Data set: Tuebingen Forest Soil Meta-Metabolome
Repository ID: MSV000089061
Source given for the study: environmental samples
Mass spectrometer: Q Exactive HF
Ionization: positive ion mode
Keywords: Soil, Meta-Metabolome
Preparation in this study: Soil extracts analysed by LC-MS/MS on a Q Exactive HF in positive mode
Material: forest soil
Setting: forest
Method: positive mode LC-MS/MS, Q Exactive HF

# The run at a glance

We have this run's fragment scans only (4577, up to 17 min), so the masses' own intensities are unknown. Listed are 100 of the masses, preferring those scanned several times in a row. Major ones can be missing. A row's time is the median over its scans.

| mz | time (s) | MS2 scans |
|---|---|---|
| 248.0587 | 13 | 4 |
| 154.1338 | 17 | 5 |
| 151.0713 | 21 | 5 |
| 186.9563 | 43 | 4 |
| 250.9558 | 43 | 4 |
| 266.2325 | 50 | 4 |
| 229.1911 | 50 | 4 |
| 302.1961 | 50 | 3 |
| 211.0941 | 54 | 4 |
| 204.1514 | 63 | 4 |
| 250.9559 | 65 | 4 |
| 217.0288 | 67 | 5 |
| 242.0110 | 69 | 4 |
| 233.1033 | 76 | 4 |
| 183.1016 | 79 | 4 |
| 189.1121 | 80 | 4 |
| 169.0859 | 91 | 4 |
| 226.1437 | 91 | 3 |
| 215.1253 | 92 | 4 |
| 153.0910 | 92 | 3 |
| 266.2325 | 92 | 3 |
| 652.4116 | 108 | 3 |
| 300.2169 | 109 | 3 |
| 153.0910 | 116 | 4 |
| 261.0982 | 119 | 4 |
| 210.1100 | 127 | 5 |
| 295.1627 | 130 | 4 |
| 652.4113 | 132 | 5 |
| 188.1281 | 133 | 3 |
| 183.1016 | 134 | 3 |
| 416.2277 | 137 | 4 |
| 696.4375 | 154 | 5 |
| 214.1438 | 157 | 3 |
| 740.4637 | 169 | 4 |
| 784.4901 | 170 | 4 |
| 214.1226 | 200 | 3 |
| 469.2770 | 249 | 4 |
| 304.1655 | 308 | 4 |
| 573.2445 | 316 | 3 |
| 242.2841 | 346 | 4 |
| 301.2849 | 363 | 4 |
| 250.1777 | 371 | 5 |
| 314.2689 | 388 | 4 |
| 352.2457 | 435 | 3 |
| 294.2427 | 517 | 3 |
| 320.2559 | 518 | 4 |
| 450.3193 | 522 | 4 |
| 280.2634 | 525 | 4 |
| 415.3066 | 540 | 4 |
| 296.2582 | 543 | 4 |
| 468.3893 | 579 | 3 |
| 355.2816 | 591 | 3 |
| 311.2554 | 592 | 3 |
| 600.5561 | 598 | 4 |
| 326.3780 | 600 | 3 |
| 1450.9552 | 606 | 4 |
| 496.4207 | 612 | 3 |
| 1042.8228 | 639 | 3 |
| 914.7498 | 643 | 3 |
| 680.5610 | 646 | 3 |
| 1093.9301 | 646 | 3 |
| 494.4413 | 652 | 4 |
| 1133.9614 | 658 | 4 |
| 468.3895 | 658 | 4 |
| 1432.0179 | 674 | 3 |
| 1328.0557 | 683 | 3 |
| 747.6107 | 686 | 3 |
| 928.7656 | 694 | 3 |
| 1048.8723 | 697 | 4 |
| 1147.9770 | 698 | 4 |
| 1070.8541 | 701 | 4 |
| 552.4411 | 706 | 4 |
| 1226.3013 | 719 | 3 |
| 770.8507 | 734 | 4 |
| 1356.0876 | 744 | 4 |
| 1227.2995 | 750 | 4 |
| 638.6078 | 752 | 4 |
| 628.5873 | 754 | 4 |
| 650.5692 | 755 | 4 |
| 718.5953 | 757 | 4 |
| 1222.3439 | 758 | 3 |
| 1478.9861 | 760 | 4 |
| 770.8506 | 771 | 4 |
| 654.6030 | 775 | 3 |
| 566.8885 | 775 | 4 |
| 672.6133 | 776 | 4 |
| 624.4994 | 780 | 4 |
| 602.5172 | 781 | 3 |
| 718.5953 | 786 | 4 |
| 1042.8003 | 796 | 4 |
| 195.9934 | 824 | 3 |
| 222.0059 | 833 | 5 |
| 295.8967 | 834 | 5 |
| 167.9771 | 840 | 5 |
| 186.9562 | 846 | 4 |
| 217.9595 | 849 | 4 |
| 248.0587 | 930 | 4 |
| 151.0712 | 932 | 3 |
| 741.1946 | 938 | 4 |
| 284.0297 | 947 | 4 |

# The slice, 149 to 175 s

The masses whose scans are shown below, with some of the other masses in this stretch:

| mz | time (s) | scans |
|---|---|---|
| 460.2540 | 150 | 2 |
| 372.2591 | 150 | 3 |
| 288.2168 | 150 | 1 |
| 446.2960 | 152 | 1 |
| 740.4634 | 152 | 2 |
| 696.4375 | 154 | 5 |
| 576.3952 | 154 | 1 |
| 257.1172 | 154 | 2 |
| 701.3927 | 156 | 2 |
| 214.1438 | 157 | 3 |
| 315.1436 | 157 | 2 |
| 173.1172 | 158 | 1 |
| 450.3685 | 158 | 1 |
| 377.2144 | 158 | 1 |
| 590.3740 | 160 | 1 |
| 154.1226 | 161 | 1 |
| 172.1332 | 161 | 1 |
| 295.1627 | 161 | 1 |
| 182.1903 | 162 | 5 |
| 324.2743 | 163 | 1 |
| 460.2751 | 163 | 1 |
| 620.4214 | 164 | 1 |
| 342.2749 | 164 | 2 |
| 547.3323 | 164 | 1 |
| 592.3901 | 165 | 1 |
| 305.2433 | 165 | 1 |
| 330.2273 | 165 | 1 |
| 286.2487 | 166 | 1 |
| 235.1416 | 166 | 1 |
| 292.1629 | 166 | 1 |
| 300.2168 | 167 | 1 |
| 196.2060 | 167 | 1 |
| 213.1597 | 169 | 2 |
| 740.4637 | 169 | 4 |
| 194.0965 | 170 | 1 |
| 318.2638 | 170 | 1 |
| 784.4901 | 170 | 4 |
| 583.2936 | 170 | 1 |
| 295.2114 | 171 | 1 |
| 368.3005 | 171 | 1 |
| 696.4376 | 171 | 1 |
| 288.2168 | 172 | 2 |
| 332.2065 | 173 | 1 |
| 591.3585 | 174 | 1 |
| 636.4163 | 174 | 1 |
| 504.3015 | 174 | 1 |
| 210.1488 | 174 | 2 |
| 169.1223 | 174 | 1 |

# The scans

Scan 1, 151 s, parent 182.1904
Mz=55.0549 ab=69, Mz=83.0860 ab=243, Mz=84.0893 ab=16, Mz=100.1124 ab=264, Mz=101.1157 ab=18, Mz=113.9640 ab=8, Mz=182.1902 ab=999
Ion formula C12H24N+; adduct and structure open. (p = 1.00).
Peaks: 55.0549 C4H7+ (loss of C8H17N); 83.0860 C6H11+ (loss of C6H13N); 100.1124 C6H14N+ (loss of C6H10); 182.1902 C12H24N+ precursor

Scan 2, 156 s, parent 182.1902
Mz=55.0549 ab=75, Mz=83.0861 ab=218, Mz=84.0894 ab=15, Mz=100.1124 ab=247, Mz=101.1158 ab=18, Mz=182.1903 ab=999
Ion formula C12H24N+; adduct and structure open. (p = 1.00).
Peaks: 55.0549 C4H7+ (loss of C8H17N); 83.0861 C6H11+ (loss of C6H13N); 100.1124 C6H14N+ (loss of C6H10); 182.1903 C12H24N+ precursor

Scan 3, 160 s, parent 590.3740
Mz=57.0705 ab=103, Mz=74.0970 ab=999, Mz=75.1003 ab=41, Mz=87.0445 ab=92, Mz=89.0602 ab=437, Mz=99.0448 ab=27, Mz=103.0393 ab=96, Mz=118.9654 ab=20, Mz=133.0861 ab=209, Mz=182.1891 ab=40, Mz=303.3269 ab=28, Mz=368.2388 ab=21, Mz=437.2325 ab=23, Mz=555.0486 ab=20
Candidate ion formulas, none certain: C26H56NO13+, score 0.66. If C26H56NO13+: peaks explained: 133.0861 C6H13O3+, 103.0393 C4H7O3+, 89.0602 C4H9O2+, 87.0445 C4H7O2+, 57.0705 C4H9+.

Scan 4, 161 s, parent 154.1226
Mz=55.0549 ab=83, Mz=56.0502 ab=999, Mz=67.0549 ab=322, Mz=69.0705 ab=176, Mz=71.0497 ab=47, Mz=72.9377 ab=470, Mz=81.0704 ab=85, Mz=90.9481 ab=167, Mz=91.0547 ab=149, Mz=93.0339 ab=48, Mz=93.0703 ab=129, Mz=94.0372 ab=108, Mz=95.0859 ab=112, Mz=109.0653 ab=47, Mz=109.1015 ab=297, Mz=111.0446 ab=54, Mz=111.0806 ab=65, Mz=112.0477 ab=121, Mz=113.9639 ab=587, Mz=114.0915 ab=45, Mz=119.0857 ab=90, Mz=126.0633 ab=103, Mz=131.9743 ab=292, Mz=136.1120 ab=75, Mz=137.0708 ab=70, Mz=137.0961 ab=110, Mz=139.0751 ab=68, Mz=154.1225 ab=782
Ion formula C9H16NO+; adduct and structure open. (p = 0.99).
Peaks: 55.0549 C4H7+ (loss of C5H9NO); 56.0502 C3H6N+ (loss of C6H10O); 67.0549 C5H7+ (loss of C4H9NO); 69.0705 C5H9+ (loss of C4H7NO); 71.0497 C4H7O+ (loss of C5H9N); 81.0704 C6H9+ (loss of C3H7NO); 91.0547 C7H7+; 93.0703 C7H9+ (loss of C2H7NO); 95.0859 C7H11+ (loss of C2H5NO); 109.0653 C7H9O+ (loss of C2H7N); 109.1015 C8H13+ (loss of CH3NO); 111.0806 C7H11O+ (loss of C2H5N); 114.0915 C6H12NO+ (loss of C3H4); 119.0857 C9H11+ (loss of H2O + NH3); 136.1120 C9H14N+ (loss of H2O); 137.0961 C9H13O+ (loss of NH3); 154.1225 C9H16NO+ precursor

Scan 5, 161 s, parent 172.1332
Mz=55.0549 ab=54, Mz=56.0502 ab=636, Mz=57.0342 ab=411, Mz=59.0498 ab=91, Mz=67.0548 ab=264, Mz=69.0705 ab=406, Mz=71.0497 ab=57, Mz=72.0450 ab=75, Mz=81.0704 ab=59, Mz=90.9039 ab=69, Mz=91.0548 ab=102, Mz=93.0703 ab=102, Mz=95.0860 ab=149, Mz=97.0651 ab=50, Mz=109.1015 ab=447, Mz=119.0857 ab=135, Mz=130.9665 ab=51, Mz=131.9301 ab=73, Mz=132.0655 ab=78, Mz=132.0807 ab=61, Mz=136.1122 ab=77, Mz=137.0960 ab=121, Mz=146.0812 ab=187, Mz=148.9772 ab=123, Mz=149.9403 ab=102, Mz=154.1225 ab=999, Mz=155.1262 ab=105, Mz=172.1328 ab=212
Likely formula C9H17NO2 ([M+H]+, ion C9H18NO2+). (p = 0.78).
Peaks: 55.0549 C4H7+ (loss of C5H11NO2); 56.0502 C3H6N+ (loss of C6H12O2); 57.0342 C3H5O+ (loss of C6H13NO); 59.0498 C3H7O+ (loss of C6H11NO); 67.0548 C5H7+ (loss of C4H11NO2); 69.0705 C5H9+ (loss of C4H9NO2); 71.0497 C4H7O+ (loss of C5H11NO); 72.0450 C3H6NO+ (loss of C6H12O); 81.0704 C6H9+ (loss of C3H9NO2); 91.0548 C7H7+; 93.0703 C7H9+; 95.0860 C7H11+ (loss of C2H7NO2); 97.0651 C6H9O+ (loss of C3H9NO); 109.1015 C8H13+ (loss of CH5NO2); 119.0857 C9H11+ (loss of 2 H2O + NH3); 136.1122 C9H14N+ (loss of 2 H2O); 137.0960 C9H13O+ (loss of H2O + NH3); 154.1225 C9H16NO+ (loss of H2O); 172.1328 C9H18NO2+ precursor

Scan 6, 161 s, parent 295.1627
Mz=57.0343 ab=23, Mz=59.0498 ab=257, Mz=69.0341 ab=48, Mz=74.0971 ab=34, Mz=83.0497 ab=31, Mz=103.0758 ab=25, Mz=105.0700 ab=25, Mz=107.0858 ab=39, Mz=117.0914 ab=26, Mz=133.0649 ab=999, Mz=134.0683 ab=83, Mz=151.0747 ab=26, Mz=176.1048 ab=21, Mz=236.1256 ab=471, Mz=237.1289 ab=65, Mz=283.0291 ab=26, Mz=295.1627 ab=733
Ion formula C13H24N2NaO4+; adduct and structure open. This ion alone may not settle the call. (p = 0.91).
Peaks: 59.0498 C3H7O+; 69.0341 C4H5O+; 133.0649 C9H9O+; 236.1256 C11H19NNaO3+ (loss of C2H5NO); 295.1627 C13H24N2NaO4+ precursor

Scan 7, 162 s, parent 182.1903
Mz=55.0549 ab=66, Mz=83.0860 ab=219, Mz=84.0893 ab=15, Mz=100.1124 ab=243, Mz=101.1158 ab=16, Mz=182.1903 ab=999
Ion formula C12H24N+; adduct and structure open. (p = 1.00).
Peaks: 55.0549 C4H7+ (loss of C8H17N); 83.0860 C6H11+ (loss of C6H13N); 100.1124 C6H14N+ (loss of C6H10); 182.1903 C12H24N+ precursor

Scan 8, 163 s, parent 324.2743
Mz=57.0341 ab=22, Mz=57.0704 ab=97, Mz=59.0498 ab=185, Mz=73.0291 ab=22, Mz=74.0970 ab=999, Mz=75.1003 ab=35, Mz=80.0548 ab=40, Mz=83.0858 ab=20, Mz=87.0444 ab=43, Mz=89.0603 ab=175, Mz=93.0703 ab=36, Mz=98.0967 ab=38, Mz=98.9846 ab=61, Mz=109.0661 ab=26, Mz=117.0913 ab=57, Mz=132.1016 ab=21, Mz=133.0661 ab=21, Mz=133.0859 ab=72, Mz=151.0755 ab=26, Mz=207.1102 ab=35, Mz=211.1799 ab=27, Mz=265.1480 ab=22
Ion formula probably C16H38NO5+. (p = 0.66).
Peaks: 57.0704 C4H9+; 59.0498 C3H7O+; 87.0444 C4H7O2+; 89.0603 C4H9O2+; 117.0913 C6H13O2+; 133.0859 C6H13O3+

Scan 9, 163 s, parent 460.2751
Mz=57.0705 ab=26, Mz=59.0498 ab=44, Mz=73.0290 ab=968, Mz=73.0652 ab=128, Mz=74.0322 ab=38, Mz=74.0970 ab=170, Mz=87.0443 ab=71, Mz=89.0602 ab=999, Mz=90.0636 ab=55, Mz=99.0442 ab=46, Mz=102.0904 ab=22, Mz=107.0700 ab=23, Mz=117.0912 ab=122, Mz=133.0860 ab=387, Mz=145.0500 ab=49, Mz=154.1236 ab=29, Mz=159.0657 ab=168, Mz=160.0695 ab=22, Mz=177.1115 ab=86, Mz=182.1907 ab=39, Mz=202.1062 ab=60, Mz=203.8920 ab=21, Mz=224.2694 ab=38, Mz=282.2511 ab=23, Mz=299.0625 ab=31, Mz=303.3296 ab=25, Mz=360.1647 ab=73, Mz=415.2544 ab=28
Likely formula C19H38O11 ([M+NH4]+, ion C19H42NO11+). (p = 0.92).
Peaks: 59.0498 C3H7O+; 73.0290 C3H5O2+; 73.0652 C4H9O+; 87.0443 C4H7O2+; 89.0602 C4H9O2+; 99.0442 C5H7O2+; 117.0912 C6H13O2+; 133.0860 C6H13O3+; 145.0500 C6H9O4+; 159.0657 C7H11O4+
Ranked candidates for C19H38O11 [M+NH4]+: O=COCCOCCOCCOCCOCCOCCOCCOCCOCCO (in silico) (21%); other (79%)

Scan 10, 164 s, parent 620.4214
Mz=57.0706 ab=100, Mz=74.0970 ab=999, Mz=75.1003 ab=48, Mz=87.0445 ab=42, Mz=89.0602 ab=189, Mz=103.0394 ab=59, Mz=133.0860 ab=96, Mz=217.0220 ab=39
Small ions: 133.0860 C6H13O3+, 103.0394 C4H7O3+, 89.0602 C4H9O2+, 74.0970 C4H12N+. Commonly read as 89.0602 (polyethylene glycol unit), though other structures fit.

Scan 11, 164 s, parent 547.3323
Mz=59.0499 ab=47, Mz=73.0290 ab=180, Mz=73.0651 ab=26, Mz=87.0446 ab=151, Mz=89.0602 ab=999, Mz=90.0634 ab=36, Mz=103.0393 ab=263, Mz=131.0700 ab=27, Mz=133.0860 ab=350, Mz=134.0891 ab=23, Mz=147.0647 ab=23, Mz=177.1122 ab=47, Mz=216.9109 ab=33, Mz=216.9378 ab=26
[M+H]+ of C24H50O13, probably dodecaethylene glycol, OCCOCCOCCOCCOCCOCCOCCOCCOCCOCCOCCOCCO. (p = 0.81). Likely class: Organooxygen compounds.
Peaks: 59.0499 C3H7O+; 73.0290 C3H5O2+; 87.0446 C4H7O2+; 89.0602 C4H9O2+ from *CCOCCO; 103.0393 C4H7O3+; 133.0860 C6H13O3+ from *CCOCCOCCO; 177.1122 C8H17O4+ from *CCOCCOCCOCCO
Ranked candidates for C24H50O13 [M+H]+: dodecaethylene glycol, OCCOCCOCCOCCOCCOCCOCCOCCOCCOCCOCCOCCO (81%); other (19%)

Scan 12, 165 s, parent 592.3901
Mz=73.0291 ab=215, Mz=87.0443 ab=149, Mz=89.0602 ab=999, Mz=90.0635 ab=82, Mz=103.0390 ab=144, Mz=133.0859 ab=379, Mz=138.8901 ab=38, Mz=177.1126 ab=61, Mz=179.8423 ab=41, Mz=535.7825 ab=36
Likely formula C26H54O13 ([M+NH4]+, ion C26H58NO13+). A better scan would help confirm this. (p = 0.76).
Peaks: 73.0291 C3H5O2+; 87.0443 C4H7O2+; 89.0602 C4H9O2+; 103.0390 C4H7O3+; 133.0859 C6H13O3+; 177.1126 C8H17O4+
Ranked candidates for C26H54O13 [M+NH4]+: CCOCCOCCOCCOCCOCCOCCOCCOCCOCCOCCOCCOCCO (13%); OCCOCCOCCOCCOCCOCCCCOCCOCCOCCOCCOCCOCCO (7%); other (80%)

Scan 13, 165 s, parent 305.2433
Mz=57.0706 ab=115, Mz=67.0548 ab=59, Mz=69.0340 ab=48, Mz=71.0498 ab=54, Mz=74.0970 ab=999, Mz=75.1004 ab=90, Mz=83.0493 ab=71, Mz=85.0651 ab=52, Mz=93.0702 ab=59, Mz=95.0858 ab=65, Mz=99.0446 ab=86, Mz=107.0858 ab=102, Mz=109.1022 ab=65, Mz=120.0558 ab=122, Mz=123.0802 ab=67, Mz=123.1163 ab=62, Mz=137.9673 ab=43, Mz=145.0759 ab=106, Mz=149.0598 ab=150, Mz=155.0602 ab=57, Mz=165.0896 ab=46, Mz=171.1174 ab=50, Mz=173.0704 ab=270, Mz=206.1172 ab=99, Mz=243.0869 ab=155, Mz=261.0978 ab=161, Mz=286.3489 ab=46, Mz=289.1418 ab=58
Ion formula probably C15H33N2O4+. This ion alone may not settle the call. (p = 0.75).
Peaks: 57.0706 C4H9+; 67.0548 C5H7+; 69.0340 C4H5O+; 71.0498 C4H7O+; 74.0970 C4H12N+; 83.0493 C5H7O+; 85.0651 C5H9O+; 93.0702 C7H9+; 95.0858 C7H11+; 99.0446 C5H7O2+; 107.0858 C8H11+; 109.1022 C8H13+; 123.0802 C8H11O+; 123.1163 C9H15+; 149.0598 C9H9O2+

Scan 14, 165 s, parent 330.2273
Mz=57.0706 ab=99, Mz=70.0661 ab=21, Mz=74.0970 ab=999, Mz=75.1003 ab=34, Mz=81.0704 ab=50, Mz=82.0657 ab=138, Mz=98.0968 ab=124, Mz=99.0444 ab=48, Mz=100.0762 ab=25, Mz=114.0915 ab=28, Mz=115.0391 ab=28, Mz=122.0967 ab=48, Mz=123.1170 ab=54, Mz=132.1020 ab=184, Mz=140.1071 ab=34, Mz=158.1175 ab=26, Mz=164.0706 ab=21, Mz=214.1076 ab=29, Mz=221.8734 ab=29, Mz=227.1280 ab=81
Ion formula C17H32NO5+; adduct and structure open. (p = 0.95).
Peaks: 57.0706 C4H9+; 74.0970 C4H12N+; 81.0704 C6H9+; 82.0657 C5H8N+; 98.0968 C6H12N+; 99.0444 C5H7O2+; 122.0967 C8H12N+; 123.1170 C9H15+; 132.1020 C6H14NO2+ (loss of C11H18O3); 227.1280 C12H19O4+ (loss of C5H13NO)

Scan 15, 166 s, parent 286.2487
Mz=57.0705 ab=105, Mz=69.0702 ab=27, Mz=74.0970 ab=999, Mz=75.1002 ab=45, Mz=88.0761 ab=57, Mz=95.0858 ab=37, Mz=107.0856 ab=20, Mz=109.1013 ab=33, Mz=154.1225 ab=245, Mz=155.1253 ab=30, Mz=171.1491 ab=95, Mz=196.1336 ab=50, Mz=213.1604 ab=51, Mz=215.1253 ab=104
Small ions: 88.0761 C4H10NO+, 74.0970 C4H12N+, 57.0705 C4H9+. Candidate ion formulas, none certain: C15H32N3O2+, score 0.15.

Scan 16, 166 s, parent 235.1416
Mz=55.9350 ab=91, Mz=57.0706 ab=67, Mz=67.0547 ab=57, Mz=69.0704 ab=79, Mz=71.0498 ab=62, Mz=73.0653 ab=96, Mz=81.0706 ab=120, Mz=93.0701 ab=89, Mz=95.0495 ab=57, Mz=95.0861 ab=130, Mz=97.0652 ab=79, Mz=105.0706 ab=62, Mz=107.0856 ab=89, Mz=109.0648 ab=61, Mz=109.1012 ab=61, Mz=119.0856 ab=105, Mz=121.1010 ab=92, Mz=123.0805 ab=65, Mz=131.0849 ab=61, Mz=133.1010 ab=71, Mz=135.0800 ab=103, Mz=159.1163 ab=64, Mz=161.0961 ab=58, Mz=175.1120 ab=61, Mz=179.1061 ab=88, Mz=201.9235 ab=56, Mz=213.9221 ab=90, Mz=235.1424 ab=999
Ion formula probably C11H20N2NaO2+. This ion alone may not settle the call. (p = 0.82).
Peaks: 57.0706 C4H9+ (loss of C7H11N2NaO2); 67.0547 C5H7+ (loss of C6H13N2NaO2); 69.0704 C5H9+ (loss of C6H11N2NaO2); 71.0498 C4H7O+ (loss of C7H13N2NaO); 73.0653 C4H9O+ (loss of C7H11N2NaO); 81.0706 C6H9+ (loss of C5H11N2NaO2); 93.0701 C7H9+ (loss of C4H11N2NaO2); 95.0495 C6H7O+ (loss of C5H13N2NaO); 95.0861 C7H11+ (loss of C4H9N2NaO2); 97.0652 C6H9O+ (loss of C5H11N2NaO); 105.0706 C8H9+; 107.0856 C8H11+ (loss of C3H9N2NaO2); 109.0648 C7H9O+ (loss of C4H11N2NaO); 109.1012 C8H13+ (loss of C3H7N2NaO2); 119.0856 C9H11+; 121.1010 C9H13+ (loss of C2H7N2NaO2); 123.0805 C8H11O+ (loss of C3H9N2NaO); 133.1010 C10H13+; 135.0800 C9H11O+; 161.0961 C11H13O+; 235.1424 C11H20N2NaO2+ precursor

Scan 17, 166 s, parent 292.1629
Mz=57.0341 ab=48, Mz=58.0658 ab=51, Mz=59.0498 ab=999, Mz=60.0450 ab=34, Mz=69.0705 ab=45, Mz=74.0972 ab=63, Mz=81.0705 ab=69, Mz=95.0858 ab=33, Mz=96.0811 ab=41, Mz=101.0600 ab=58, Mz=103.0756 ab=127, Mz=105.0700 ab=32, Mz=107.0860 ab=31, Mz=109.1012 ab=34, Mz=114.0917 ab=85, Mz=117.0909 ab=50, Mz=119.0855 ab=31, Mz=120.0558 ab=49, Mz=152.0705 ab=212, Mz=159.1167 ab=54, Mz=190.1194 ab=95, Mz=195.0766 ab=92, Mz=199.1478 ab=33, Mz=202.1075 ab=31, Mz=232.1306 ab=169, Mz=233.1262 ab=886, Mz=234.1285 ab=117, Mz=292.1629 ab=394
Small ions: 114.0917 C6H12NO+, 103.0756 C5H11O2+, 101.0600 C5H9O2+, 81.0705 C6H9+, 59.0498 C3H7O+, 58.0658 C3H8N+.

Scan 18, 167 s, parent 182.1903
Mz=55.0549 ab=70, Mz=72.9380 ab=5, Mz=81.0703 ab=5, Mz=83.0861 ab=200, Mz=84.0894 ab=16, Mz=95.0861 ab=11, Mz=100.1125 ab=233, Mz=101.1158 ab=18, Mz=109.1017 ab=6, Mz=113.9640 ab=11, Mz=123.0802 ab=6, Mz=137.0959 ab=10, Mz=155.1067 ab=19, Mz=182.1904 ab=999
Ion formula C12H24N+; adduct and structure open. (p = 1.00). Likely class: Organonitrogen compounds.
Peaks: 55.0549 C4H7+ (loss of C8H17N); 83.0861 C6H11+ (loss of C6H13N); 95.0861 C7H11+ (loss of C5H13N); 100.1125 C6H14N+ (loss of C6H10); 182.1904 C12H24N+ precursor

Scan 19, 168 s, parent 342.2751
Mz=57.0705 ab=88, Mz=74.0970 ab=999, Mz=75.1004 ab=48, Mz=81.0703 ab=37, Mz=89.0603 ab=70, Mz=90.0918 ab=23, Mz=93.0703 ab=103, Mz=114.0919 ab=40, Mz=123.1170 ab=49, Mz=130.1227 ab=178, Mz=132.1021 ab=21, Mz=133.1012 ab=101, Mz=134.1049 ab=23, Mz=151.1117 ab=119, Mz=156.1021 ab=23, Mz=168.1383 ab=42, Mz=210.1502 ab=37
Candidate ion formulas, none certain: C18H36N3O3+, score 0.50. If right, neutral C18H35N3O3, [M+H]+. If C18H36N3O3+: fragments: 168.1383 C10H18NO+, 151.1117 C10H15O+, 133.1012 C10H13+, 130.1227 C7H16NO+, 123.1170 C9H15+, 93.0703 C7H9+, 74.0970 C4H12N+, 57.0705 C4H9+.

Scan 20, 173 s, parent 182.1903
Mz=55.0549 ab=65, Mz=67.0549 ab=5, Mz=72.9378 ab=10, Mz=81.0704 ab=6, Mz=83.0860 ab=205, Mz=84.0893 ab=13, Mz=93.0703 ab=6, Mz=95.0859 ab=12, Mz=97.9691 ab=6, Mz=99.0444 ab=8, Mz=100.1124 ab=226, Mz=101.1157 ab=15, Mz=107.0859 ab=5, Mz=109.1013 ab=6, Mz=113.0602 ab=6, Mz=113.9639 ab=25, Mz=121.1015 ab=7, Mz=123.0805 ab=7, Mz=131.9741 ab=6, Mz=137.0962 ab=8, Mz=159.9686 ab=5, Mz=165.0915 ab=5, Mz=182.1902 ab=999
Ion formula C12H24N+; adduct and structure open. (p = 1.00).
Peaks: 55.0549 C4H7+ (loss of C8H17N); 83.0860 C6H11+ (loss of C6H13N); 95.0859 C7H11+ (loss of C5H13N); 100.1124 C6H14N+ (loss of C6H10); 182.1902 C12H24N+ precursor

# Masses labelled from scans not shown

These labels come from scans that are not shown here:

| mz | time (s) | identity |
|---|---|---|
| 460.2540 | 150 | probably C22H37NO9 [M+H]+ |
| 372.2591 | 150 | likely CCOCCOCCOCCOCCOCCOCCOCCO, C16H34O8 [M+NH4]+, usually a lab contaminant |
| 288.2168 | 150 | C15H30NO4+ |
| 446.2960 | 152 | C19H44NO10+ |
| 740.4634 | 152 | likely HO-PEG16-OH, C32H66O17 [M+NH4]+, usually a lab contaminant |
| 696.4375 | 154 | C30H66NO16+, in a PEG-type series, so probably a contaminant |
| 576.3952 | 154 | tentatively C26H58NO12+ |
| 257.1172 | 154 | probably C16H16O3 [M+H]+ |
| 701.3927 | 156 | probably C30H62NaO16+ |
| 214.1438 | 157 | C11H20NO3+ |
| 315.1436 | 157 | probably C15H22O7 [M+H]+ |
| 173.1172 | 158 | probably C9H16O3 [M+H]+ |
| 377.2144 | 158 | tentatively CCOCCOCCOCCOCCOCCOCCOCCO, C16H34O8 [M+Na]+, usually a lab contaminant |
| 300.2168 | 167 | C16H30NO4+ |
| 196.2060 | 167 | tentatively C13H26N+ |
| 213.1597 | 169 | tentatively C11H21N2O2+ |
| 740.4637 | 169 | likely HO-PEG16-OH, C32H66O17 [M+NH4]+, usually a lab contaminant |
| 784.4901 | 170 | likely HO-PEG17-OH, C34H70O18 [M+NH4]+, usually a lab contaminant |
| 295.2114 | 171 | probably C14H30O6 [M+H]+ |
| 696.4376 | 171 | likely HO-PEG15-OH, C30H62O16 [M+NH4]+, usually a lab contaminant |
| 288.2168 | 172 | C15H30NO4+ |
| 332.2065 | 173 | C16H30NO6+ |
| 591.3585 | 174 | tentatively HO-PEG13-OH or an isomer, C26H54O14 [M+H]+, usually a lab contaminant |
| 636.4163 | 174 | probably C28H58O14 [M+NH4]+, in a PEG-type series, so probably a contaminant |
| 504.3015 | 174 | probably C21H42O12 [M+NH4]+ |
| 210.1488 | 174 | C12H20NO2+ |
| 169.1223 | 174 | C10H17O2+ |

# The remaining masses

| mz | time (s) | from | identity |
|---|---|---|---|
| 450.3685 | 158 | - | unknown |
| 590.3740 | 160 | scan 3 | unknown |
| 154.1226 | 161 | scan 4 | C9H16NO+ |
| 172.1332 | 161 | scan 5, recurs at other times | probably C9H17NO2 [M+H]+ (perhaps background, or a peak's tail) |
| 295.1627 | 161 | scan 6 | probably C13H24N2NaO4+ |
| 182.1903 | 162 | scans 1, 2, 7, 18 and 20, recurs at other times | C12H24N+ (perhaps background, or a peak's tail) |
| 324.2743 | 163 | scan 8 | tentatively C16H38NO5+ |
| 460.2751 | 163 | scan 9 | probably C19H38O11 [M+NH4]+ |
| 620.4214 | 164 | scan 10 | unknown |
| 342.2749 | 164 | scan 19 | unknown |
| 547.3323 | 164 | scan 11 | likely dodecaethylene glycol, C24H50O13 [M+H]+, usually a lab contaminant |
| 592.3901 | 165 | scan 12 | probably C26H54O13 [M+NH4]+, in a PEG-type series, so probably a contaminant |
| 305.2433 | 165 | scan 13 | tentatively C15H33N2O4+ |
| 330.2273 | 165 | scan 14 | C17H32NO5+ |
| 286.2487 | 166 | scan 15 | unknown |
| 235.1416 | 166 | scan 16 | tentatively C11H20N2NaO2+ |
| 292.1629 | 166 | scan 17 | unknown |
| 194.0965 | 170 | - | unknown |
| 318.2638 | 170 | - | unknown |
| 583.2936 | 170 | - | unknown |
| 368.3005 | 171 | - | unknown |